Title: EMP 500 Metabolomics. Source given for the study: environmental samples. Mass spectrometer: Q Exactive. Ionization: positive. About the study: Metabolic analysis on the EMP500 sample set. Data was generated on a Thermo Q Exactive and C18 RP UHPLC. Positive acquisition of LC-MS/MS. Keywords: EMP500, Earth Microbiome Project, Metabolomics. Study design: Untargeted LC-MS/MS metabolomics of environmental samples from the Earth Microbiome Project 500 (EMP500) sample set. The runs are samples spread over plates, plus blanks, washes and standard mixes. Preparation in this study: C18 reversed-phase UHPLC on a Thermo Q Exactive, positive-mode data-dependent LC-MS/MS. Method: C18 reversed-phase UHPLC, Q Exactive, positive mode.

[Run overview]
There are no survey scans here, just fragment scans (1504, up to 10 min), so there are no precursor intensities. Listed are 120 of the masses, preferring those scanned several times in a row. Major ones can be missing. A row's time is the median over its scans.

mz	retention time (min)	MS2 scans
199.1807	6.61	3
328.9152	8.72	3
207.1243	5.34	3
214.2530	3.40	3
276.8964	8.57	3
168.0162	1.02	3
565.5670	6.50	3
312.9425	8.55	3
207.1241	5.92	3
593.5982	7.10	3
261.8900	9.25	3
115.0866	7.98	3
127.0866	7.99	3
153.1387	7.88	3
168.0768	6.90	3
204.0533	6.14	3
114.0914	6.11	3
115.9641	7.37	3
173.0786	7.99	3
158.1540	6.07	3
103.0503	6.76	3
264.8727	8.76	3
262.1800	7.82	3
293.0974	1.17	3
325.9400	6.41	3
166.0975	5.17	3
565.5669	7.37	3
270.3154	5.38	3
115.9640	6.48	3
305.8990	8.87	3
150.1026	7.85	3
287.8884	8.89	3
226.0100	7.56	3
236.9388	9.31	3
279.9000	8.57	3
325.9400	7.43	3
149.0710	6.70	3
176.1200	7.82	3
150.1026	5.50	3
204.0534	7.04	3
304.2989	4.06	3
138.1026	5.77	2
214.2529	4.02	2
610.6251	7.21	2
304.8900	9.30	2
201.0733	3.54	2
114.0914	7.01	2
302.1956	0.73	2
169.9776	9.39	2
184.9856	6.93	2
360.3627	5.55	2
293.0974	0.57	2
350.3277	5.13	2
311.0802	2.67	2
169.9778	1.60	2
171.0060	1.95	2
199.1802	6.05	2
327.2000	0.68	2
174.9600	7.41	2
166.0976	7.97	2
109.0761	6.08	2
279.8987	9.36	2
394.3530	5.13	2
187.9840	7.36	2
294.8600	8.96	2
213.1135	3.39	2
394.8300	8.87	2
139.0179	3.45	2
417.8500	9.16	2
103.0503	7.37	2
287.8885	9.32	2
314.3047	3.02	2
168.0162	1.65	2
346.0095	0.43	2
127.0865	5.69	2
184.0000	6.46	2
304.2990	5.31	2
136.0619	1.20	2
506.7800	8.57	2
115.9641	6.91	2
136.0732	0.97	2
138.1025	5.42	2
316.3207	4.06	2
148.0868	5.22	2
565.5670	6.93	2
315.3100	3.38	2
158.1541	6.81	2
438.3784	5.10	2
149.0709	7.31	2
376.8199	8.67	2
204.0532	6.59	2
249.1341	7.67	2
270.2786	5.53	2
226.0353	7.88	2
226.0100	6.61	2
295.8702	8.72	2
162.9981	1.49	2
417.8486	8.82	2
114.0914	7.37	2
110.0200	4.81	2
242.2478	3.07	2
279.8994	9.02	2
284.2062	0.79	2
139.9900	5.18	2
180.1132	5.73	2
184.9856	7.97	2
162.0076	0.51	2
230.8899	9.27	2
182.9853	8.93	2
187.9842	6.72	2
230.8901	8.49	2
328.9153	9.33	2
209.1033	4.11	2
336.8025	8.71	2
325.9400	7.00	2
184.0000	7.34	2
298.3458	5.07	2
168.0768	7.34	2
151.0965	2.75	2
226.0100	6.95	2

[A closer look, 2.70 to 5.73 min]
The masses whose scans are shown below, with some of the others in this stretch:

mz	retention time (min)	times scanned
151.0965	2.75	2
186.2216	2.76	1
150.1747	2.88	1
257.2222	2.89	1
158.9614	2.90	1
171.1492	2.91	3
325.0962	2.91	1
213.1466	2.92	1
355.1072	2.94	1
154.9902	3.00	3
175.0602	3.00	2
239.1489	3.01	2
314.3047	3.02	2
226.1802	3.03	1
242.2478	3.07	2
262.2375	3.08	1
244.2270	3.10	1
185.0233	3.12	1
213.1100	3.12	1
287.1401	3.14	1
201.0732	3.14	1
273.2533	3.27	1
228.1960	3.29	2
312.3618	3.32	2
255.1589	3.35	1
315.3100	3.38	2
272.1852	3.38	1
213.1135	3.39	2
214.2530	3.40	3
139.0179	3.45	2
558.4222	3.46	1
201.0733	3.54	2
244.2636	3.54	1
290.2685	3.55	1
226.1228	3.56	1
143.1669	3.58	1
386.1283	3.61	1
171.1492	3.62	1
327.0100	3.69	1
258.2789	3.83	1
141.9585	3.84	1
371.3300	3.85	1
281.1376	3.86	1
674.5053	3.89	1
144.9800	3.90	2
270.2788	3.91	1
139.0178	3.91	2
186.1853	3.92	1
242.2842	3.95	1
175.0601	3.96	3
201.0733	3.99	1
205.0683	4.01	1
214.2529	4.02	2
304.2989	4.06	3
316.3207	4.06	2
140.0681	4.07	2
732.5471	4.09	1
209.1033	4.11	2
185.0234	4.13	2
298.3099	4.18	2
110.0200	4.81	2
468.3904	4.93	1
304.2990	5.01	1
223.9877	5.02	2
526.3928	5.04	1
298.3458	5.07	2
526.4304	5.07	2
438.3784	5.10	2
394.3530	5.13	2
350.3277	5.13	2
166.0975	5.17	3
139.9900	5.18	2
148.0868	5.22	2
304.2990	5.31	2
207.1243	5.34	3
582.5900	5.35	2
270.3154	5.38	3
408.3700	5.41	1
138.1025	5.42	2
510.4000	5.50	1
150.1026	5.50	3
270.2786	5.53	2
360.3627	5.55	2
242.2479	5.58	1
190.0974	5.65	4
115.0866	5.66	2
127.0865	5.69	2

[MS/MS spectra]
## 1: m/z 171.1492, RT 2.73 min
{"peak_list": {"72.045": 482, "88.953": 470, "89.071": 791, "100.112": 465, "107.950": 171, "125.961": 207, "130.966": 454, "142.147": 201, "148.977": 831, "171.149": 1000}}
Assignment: C9H19N2O+; most likely C9H18N2O as [M+H]+. No structure assigned.

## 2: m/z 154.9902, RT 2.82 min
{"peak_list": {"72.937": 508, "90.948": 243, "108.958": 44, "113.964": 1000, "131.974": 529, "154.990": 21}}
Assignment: Likely inorganic or metal-containing ion. Confidence 0.80.

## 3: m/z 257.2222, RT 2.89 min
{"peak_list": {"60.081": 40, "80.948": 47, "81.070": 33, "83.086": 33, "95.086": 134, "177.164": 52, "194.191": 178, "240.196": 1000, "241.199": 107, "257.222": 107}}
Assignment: The ion is C14H29N2O2+. Confidence 0.95.

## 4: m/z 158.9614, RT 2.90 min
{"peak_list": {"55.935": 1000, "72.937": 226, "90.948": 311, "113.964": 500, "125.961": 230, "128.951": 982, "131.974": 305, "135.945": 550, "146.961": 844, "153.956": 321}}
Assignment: Likely salt cluster ion. Confidence 0.80.

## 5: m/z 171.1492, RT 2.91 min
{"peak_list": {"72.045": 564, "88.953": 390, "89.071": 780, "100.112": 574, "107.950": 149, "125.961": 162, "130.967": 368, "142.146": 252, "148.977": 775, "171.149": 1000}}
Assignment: C9H19N2O+; most likely C9H18N2O as [M+H]+. No structure assigned. Confidence 0.90.
Chance of each structure for C9H18N2O [M+H]+:
3-Cyclohexyl-1,1-dimethylurea, CN(C)C(=O)NC1CCCCC1, p=0.33
1-Cyclohexyl-3-ethylurea, CCNC(=O)NC1CCCCC1, p=0.04
none of these, p=0.63

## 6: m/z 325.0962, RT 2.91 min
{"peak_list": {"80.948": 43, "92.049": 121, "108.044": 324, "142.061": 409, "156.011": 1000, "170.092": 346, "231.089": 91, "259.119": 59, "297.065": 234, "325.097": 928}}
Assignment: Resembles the [M+H]+ spectrum of sulfacytine (CCn1ccc(NS(=O)(=O)c2ccc(N)cc2)nc1=O, m/z 295.0859); the precursor differs by +CH2O. (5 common, 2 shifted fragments) So [M+H]+ of C13H16N4O4S. Treat the relationship as a lead only.

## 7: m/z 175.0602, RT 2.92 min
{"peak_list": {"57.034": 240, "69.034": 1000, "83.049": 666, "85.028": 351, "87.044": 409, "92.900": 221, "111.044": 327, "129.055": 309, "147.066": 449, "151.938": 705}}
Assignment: Neutral losses: CO to 147.066, CH2O2 to 129.055, CH2O2 + H2O to 111.044. C7H11O5+; most likely C7H10O5 as [M+H]+. No structure assigned. Confidence 0.73.
Chance of each structure:
O=COC1COC2C(O)COC12 as [M+H]+, p=0.41
[2-(3,4-dihydroxyoxolan-2-yl)-2-hydroxyethyl] formate, O=COCC(O)C1OCC(O)C1O as [M+H-H2O]+, p=0.06
3,5,10,11-tetraoxatricyclo[6.2.1.02,6]undecan-7-ol, OC1C2COC(O2)C2OCOC12 as [M+H]+, p=0.06
none of these, p=0.47

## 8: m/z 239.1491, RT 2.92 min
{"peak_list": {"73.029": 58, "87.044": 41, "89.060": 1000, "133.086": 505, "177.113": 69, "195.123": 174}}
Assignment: [M+H]+ of C10H22O6, probably pentaethylene glycol, OCCOCCOCCOCCOCCO. Confidence 0.87. Likely class: Organooxygen compounds.
Chance of each structure for C10H22O6 [M+H]+:
pentaethylene glycol, OCCOCCOCCOCCOCCO, p=0.87
none of these, p=0.13

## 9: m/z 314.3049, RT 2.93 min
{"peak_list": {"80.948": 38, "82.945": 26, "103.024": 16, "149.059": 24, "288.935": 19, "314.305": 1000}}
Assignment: Tentative composition C19H40NO2+.

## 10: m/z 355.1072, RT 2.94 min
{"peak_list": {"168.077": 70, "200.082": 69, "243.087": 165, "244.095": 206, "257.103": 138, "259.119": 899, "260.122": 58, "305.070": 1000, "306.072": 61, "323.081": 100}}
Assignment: C14H19N4O5S+; most likely C14H18N4O5S as [M+H]+. No structure assigned. Confidence 0.97.

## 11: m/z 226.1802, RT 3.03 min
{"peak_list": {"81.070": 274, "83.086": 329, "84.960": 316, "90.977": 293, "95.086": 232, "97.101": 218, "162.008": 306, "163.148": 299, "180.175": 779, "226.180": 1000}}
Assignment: The ion is C13H24NO2+. Confidence 1.00.

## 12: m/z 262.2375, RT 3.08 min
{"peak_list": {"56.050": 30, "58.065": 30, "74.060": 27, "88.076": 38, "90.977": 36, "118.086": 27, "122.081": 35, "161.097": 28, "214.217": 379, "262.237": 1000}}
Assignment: The ion is C14H32NO3+. Confidence 0.94. Likely class: Organonitrogen compounds.
Chance of each structure for C14H32NO3 [M]+:
CCCCCCCCCC[N+](O)(CCO)CCO (in silico), p=0.15
none of these, p=0.85

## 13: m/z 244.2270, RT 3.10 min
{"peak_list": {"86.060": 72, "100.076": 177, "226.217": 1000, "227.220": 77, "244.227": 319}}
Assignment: C14H30NO2+; most likely C14H29NO2 as [M+H]+. No structure assigned. Confidence 0.95.

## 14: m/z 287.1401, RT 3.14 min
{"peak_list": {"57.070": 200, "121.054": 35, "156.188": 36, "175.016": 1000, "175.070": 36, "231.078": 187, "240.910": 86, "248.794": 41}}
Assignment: C14H24O4P+; most likely C14H23O4P as [M+H]+. No structure assigned. Confidence 0.98.

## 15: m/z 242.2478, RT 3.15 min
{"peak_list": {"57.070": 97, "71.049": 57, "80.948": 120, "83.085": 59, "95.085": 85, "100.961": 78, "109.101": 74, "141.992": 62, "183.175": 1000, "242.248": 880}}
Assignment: Neutral losses: C3H9N to 183.175. C15H32NO+; most likely C15H32NO as [M]+. No structure assigned. Confidence 0.87.
Chance of each structure for C15H32NO [M]+:
CCCCCCCC(=O)CCCC[N+](C)(C)C (in silico), p=0.20
none of these, p=0.80

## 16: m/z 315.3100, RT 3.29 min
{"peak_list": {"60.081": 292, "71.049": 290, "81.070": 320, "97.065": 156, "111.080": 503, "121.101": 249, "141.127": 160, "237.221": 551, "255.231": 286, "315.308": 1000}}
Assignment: Small ions: 111.080 C7H11O+, 97.065 C6H9O+, 81.070 C6H9+, 71.049 C4H7O+, 60.081 C3H10N+. Formula: undetermined. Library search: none.

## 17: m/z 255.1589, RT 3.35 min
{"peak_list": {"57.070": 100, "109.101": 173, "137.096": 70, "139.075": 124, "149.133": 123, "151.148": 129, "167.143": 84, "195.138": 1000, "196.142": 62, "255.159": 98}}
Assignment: C14H23O4+; most likely C14H22O4 as [M+H]+. No structure assigned. Confidence 0.91.

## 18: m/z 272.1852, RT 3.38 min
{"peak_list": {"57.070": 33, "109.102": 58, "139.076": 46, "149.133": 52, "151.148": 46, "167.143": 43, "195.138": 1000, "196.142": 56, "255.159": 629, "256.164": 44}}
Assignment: Elutes with scan 17, and together they fit one molecule, C14H22O4, as [M+H]+ there and [M+NH4]+ here. That would make the ion C14H26NO4+.

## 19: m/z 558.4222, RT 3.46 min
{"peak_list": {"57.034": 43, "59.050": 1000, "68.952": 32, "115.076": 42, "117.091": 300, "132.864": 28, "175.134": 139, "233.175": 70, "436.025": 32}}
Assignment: [M+NH4]+ of C27H56O10: PPG (9), CC(O)COC(C)COC(C)COC(C)COC(C)COC(C)COC(C)COC(C)COC(C)CO. Confidence 0.97. Likely class: Organooxygen compounds.
Chance of each structure for C27H56O10 [M+NH4]+:
PPG (9), CC(O)COC(C)COC(C)COC(C)COC(C)COC(C)COC(C)COC(C)COC(C)CO, p=0.97
none of these, p=0.03

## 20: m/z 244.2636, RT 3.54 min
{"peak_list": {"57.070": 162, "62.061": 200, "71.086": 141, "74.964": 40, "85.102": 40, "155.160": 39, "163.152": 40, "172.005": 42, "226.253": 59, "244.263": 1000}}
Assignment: C15H34NO+; most likely C15H33NO as [M+H]+. No structure assigned. Confidence 0.94.
Chance of each structure for C15H33NO [M+H]+:
2-(tridecan-2-ylamino)ethanol, CCCCCCCCCCCC(C)NCCO, p=0.15
none of these, p=0.85

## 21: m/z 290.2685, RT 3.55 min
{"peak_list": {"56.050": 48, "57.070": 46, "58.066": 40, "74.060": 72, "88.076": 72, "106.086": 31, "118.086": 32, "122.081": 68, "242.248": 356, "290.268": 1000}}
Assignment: The ion is C16H36NO3+. Confidence 0.99. Likely class: Organonitrogen compounds.

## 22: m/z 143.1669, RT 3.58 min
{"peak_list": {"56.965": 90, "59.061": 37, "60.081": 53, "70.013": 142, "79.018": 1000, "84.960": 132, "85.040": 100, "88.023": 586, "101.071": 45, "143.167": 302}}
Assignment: Formula: undetermined. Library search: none.

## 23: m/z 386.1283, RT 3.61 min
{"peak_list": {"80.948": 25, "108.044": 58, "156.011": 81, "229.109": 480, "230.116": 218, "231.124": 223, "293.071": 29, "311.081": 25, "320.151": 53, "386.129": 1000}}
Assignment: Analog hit: Sulfapyrazole | Cc1cc(NS(=O)(=O)c2ccc(N)cc2)n(-c2ccccc2)n1 | [M+H]+ | delta +57.0215 | +C2H3NO. 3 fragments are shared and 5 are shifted. Likely C18H19N5O3S, observed as [M+H]+. Treat the relationship as a lead only.

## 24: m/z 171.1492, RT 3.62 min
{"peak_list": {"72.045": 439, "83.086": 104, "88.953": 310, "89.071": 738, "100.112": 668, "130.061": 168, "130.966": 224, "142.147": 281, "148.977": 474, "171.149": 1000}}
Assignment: C9H19N2O+; most likely C9H18N2O as [M+H]+. No structure assigned. Confidence 0.90.
Chance of each structure for C9H18N2O [M+H]+:
3-Cyclohexyl-1,1-dimethylurea, CN(C)C(=O)NC1CCCCC1, p=0.33
1-Cyclohexyl-3-ethylurea, CCNC(=O)NC1CCCCC1, p=0.04
none of these, p=0.63

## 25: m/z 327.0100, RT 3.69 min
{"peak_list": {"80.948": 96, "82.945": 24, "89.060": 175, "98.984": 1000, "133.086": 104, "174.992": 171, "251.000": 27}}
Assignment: The ion is C9H19Cl3O4P+. Confidence 0.98. Likely class: Organic phosphoric acids and derivatives.
Chance of each structure for C9H18Cl3O4P [M+H]+:
Tris(1-chloro-2-propyl)phosphate, CC(CCl)OP(=O)(OC(C)CCl)OC(C)CCl, p=0.28
bis(1-chloropropan-2-yl) 2-chloropropyl phosphate, CC(Cl)COP(=O)(OC(C)CCl)OC(C)CCl, p=0.05
Tris(2-chloropropyl) phosphate, CC(Cl)COP(=O)(OCC(C)Cl)OCC(C)Cl, p=0.04
none of these, p=0.63

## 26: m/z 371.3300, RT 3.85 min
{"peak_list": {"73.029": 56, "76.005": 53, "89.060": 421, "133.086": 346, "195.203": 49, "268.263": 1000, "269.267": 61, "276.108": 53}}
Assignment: Small ions: 89.060 C4H9O2+, 73.029 C3H5O2+. Commonly read as 89.060 (polyethylene glycol unit), though other structures fit. Formula: undetermined. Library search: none.

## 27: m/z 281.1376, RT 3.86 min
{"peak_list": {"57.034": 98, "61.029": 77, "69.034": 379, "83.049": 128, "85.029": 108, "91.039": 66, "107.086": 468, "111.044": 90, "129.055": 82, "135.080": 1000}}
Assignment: The ion is C15H21O5+. Confidence 1.00.
Chance of each structure for C15H22O6 [M+H-H2O]+:
Cc1ccc(C2OC(CO)C(O)C(C(O)CO)O2)cc1C, p=0.27
Cc1ccc(C2OCC(O)C(C(O)C(O)CO)O2)cc1C, p=0.09
Cc1ccc(C2OCC(O)C(C(O)C(O)CO)O2)c(C)c1, p=0.07
none of these, p=0.57

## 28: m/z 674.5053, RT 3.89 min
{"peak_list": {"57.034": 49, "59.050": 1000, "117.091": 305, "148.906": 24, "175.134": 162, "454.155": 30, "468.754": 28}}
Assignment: [M+NH4]+ of C33H68O12: PPG (11), CC(O)COC(C)COC(C)COC(C)COC(C)COC(C)COC(C)COC(C)COC(C)COC(C)COC(C)CO. Confidence 0.93. Likely class: Organooxygen compounds.
Chance of each structure for C33H68O12 [M+NH4]+:
PPG (11), CC(O)COC(C)COC(C)COC(C)COC(C)COC(C)COC(C)COC(C)COC(C)COC(C)COC(C)CO, p=0.93
none of these, p=0.07

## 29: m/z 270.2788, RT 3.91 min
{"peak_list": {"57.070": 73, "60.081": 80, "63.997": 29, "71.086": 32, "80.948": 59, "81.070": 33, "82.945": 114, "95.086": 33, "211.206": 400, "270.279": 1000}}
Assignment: Neutral losses: C3H9N to 211.206. Tentatively trimethyl(5-oxotetradecyl)azanium, CCCCCCCCCC(=O)CCCC[N+](C)(C)C (C17H36NO, [M]+). Confidence 0.52.
Chance of each structure for C17H36NO [M]+:
trimethyl(5-oxotetradecyl)azanium, CCCCCCCCCC(=O)CCCC[N+](C)(C)C, p=0.52
none of these, p=0.48

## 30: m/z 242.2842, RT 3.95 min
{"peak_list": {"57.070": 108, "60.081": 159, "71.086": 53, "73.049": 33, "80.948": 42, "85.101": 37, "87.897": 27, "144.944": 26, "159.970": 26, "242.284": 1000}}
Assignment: The ion is C16H36N+. Confidence 1.00. Likely class: Organonitrogen compounds.
Chance of each structure for C16H36N [M]+:
trimethyl(tridecyl)azanium, CCCCCCCCCCCCC[N+](C)(C)C, p=0.48
none of these, p=0.52

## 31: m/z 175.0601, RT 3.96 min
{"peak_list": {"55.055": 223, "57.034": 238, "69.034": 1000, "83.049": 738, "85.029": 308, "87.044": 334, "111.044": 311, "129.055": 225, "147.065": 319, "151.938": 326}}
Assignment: The ion is C7H11O5+. Confidence 1.00.

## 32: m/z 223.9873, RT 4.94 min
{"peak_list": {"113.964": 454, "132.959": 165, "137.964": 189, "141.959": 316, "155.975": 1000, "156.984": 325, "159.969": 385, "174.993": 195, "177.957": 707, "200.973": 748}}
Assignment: Likely inorganic or metal-containing ion. Confidence 0.80.

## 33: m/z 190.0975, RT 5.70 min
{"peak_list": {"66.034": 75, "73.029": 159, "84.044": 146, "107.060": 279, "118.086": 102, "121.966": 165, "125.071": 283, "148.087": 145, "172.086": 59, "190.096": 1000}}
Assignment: Neutral losses: H2O to 172.086, C2H2O to 148.087. C10H12N3O+; most likely C10H11N3O as [M+H]+. No structure assigned. Confidence 0.72.
Chance of each structure for C10H11N3O [M+H]+:
Cc1cc(C)n2c(=O)cc(C)nc2n1 (in silico), p=0.12
none of these, p=0.88

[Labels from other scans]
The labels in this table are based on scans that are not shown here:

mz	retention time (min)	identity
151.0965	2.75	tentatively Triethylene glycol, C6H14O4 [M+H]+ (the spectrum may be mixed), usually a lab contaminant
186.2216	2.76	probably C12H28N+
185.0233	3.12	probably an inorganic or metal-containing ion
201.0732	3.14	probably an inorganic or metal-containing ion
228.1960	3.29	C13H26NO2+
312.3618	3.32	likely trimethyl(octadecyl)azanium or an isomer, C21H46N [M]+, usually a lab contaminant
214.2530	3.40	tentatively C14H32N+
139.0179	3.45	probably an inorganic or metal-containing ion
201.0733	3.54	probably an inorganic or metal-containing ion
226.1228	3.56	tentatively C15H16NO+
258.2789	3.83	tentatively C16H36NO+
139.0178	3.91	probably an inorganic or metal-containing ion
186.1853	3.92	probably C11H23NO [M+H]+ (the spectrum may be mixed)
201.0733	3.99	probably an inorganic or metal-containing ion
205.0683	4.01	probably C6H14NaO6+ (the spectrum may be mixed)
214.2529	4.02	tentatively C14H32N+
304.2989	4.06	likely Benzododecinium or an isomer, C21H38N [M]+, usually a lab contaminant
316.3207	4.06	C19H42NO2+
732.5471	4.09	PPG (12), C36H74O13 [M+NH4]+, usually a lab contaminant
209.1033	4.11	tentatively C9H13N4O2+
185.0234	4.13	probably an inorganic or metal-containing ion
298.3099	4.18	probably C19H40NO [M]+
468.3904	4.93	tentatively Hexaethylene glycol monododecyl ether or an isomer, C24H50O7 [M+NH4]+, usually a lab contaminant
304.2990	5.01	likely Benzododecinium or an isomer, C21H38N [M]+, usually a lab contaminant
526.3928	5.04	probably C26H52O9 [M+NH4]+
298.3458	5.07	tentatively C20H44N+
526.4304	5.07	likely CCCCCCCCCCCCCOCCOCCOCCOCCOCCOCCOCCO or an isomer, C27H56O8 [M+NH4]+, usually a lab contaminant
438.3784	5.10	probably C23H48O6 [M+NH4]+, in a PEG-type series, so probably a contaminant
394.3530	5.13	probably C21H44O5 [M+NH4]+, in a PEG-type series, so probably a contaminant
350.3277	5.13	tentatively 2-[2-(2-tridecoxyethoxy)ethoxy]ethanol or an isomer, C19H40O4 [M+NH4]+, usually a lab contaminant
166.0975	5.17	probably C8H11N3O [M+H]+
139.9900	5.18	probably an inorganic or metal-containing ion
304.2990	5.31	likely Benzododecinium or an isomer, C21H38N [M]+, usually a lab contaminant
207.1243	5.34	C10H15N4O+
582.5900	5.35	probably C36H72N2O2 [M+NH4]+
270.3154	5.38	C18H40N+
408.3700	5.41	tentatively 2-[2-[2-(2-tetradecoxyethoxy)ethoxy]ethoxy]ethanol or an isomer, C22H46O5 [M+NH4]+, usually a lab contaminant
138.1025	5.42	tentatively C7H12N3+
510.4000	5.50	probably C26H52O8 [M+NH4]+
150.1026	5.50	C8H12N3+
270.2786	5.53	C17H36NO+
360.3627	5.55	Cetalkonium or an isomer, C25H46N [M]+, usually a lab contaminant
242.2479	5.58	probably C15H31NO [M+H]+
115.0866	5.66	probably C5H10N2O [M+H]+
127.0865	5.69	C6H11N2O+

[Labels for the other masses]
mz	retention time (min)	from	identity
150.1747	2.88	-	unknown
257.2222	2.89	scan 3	C14H29N2O2+
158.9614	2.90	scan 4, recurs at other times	probably a salt cluster ion (perhaps background, or a peak's tail)
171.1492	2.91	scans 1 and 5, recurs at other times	probably C9H18N2O [M+H]+ (perhaps background, or a peak's tail)
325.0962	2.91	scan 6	probably C13H16N4O4S [M+H]+
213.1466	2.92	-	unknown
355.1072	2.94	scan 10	probably C14H18N4O5S [M+H]+
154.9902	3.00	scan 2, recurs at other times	probably an inorganic or metal-containing ion (perhaps background, or a peak's tail)
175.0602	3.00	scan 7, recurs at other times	probably C7H10O5 [M+H]+ (perhaps background, or a peak's tail)
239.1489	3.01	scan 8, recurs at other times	likely pentaethylene glycol, C10H22O6 [M+H]+, usually a lab contaminant (perhaps background, or a peak's tail)
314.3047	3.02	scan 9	tentatively C19H40NO2+
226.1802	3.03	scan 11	C13H24NO2+
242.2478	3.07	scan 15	probably C15H32NO [M]+
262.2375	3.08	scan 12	C14H32NO3+
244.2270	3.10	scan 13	probably C14H29NO2 [M+H]+
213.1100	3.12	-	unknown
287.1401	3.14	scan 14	probably C14H23O4P [M+H]+
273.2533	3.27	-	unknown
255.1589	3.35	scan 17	probably C14H22O4 [M+H]+
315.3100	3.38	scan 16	unknown
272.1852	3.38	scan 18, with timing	probably [M+NH4]+ of the molecule that gives 255.1589 (C14H22O4)
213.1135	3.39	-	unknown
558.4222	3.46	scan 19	PPG (9), C27H56O10 [M+NH4]+, usually a lab contaminant
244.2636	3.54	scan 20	probably C15H33NO [M+H]+
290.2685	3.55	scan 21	C16H36NO3+
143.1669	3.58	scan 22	unknown
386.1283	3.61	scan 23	probably C18H19N5O3S [M+H]+
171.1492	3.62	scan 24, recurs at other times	probably C9H18N2O [M+H]+ (perhaps background, or a peak's tail)
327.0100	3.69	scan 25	C9H19Cl3O4P+
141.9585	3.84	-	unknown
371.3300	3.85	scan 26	unknown
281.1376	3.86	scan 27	C15H21O5+
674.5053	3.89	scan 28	PPG (11), C33H68O12 [M+NH4]+, usually a lab contaminant
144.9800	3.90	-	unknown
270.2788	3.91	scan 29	tentatively trimethyl(5-oxotetradecyl)azanium, C17H36NO [M]+, usually a lab contaminant
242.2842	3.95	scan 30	C16H36N+
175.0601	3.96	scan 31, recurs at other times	C7H11O5+ (perhaps background, or a peak's tail)
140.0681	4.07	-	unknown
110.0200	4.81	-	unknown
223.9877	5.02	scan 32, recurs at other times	probably an inorganic or metal-containing ion (perhaps background, or a peak's tail)
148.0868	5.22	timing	probably [M+H-H2O]+ of the molecule that gives 166.0975 (C8H11N3O)
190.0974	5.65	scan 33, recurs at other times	probably C10H11N3O [M+H]+ (perhaps background, or a peak's tail)

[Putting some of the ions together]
- At 3.35 min, 2 masses probably come from one molecule, C14H22O4: 255.1589 [M+H]+ and 272.1852 [M+NH4]+.
- At 5.17 min, 2 masses probably come from one molecule, C8H11N3O: 166.0975 [M+H]+ and 148.0868 [M+H-H2O]+.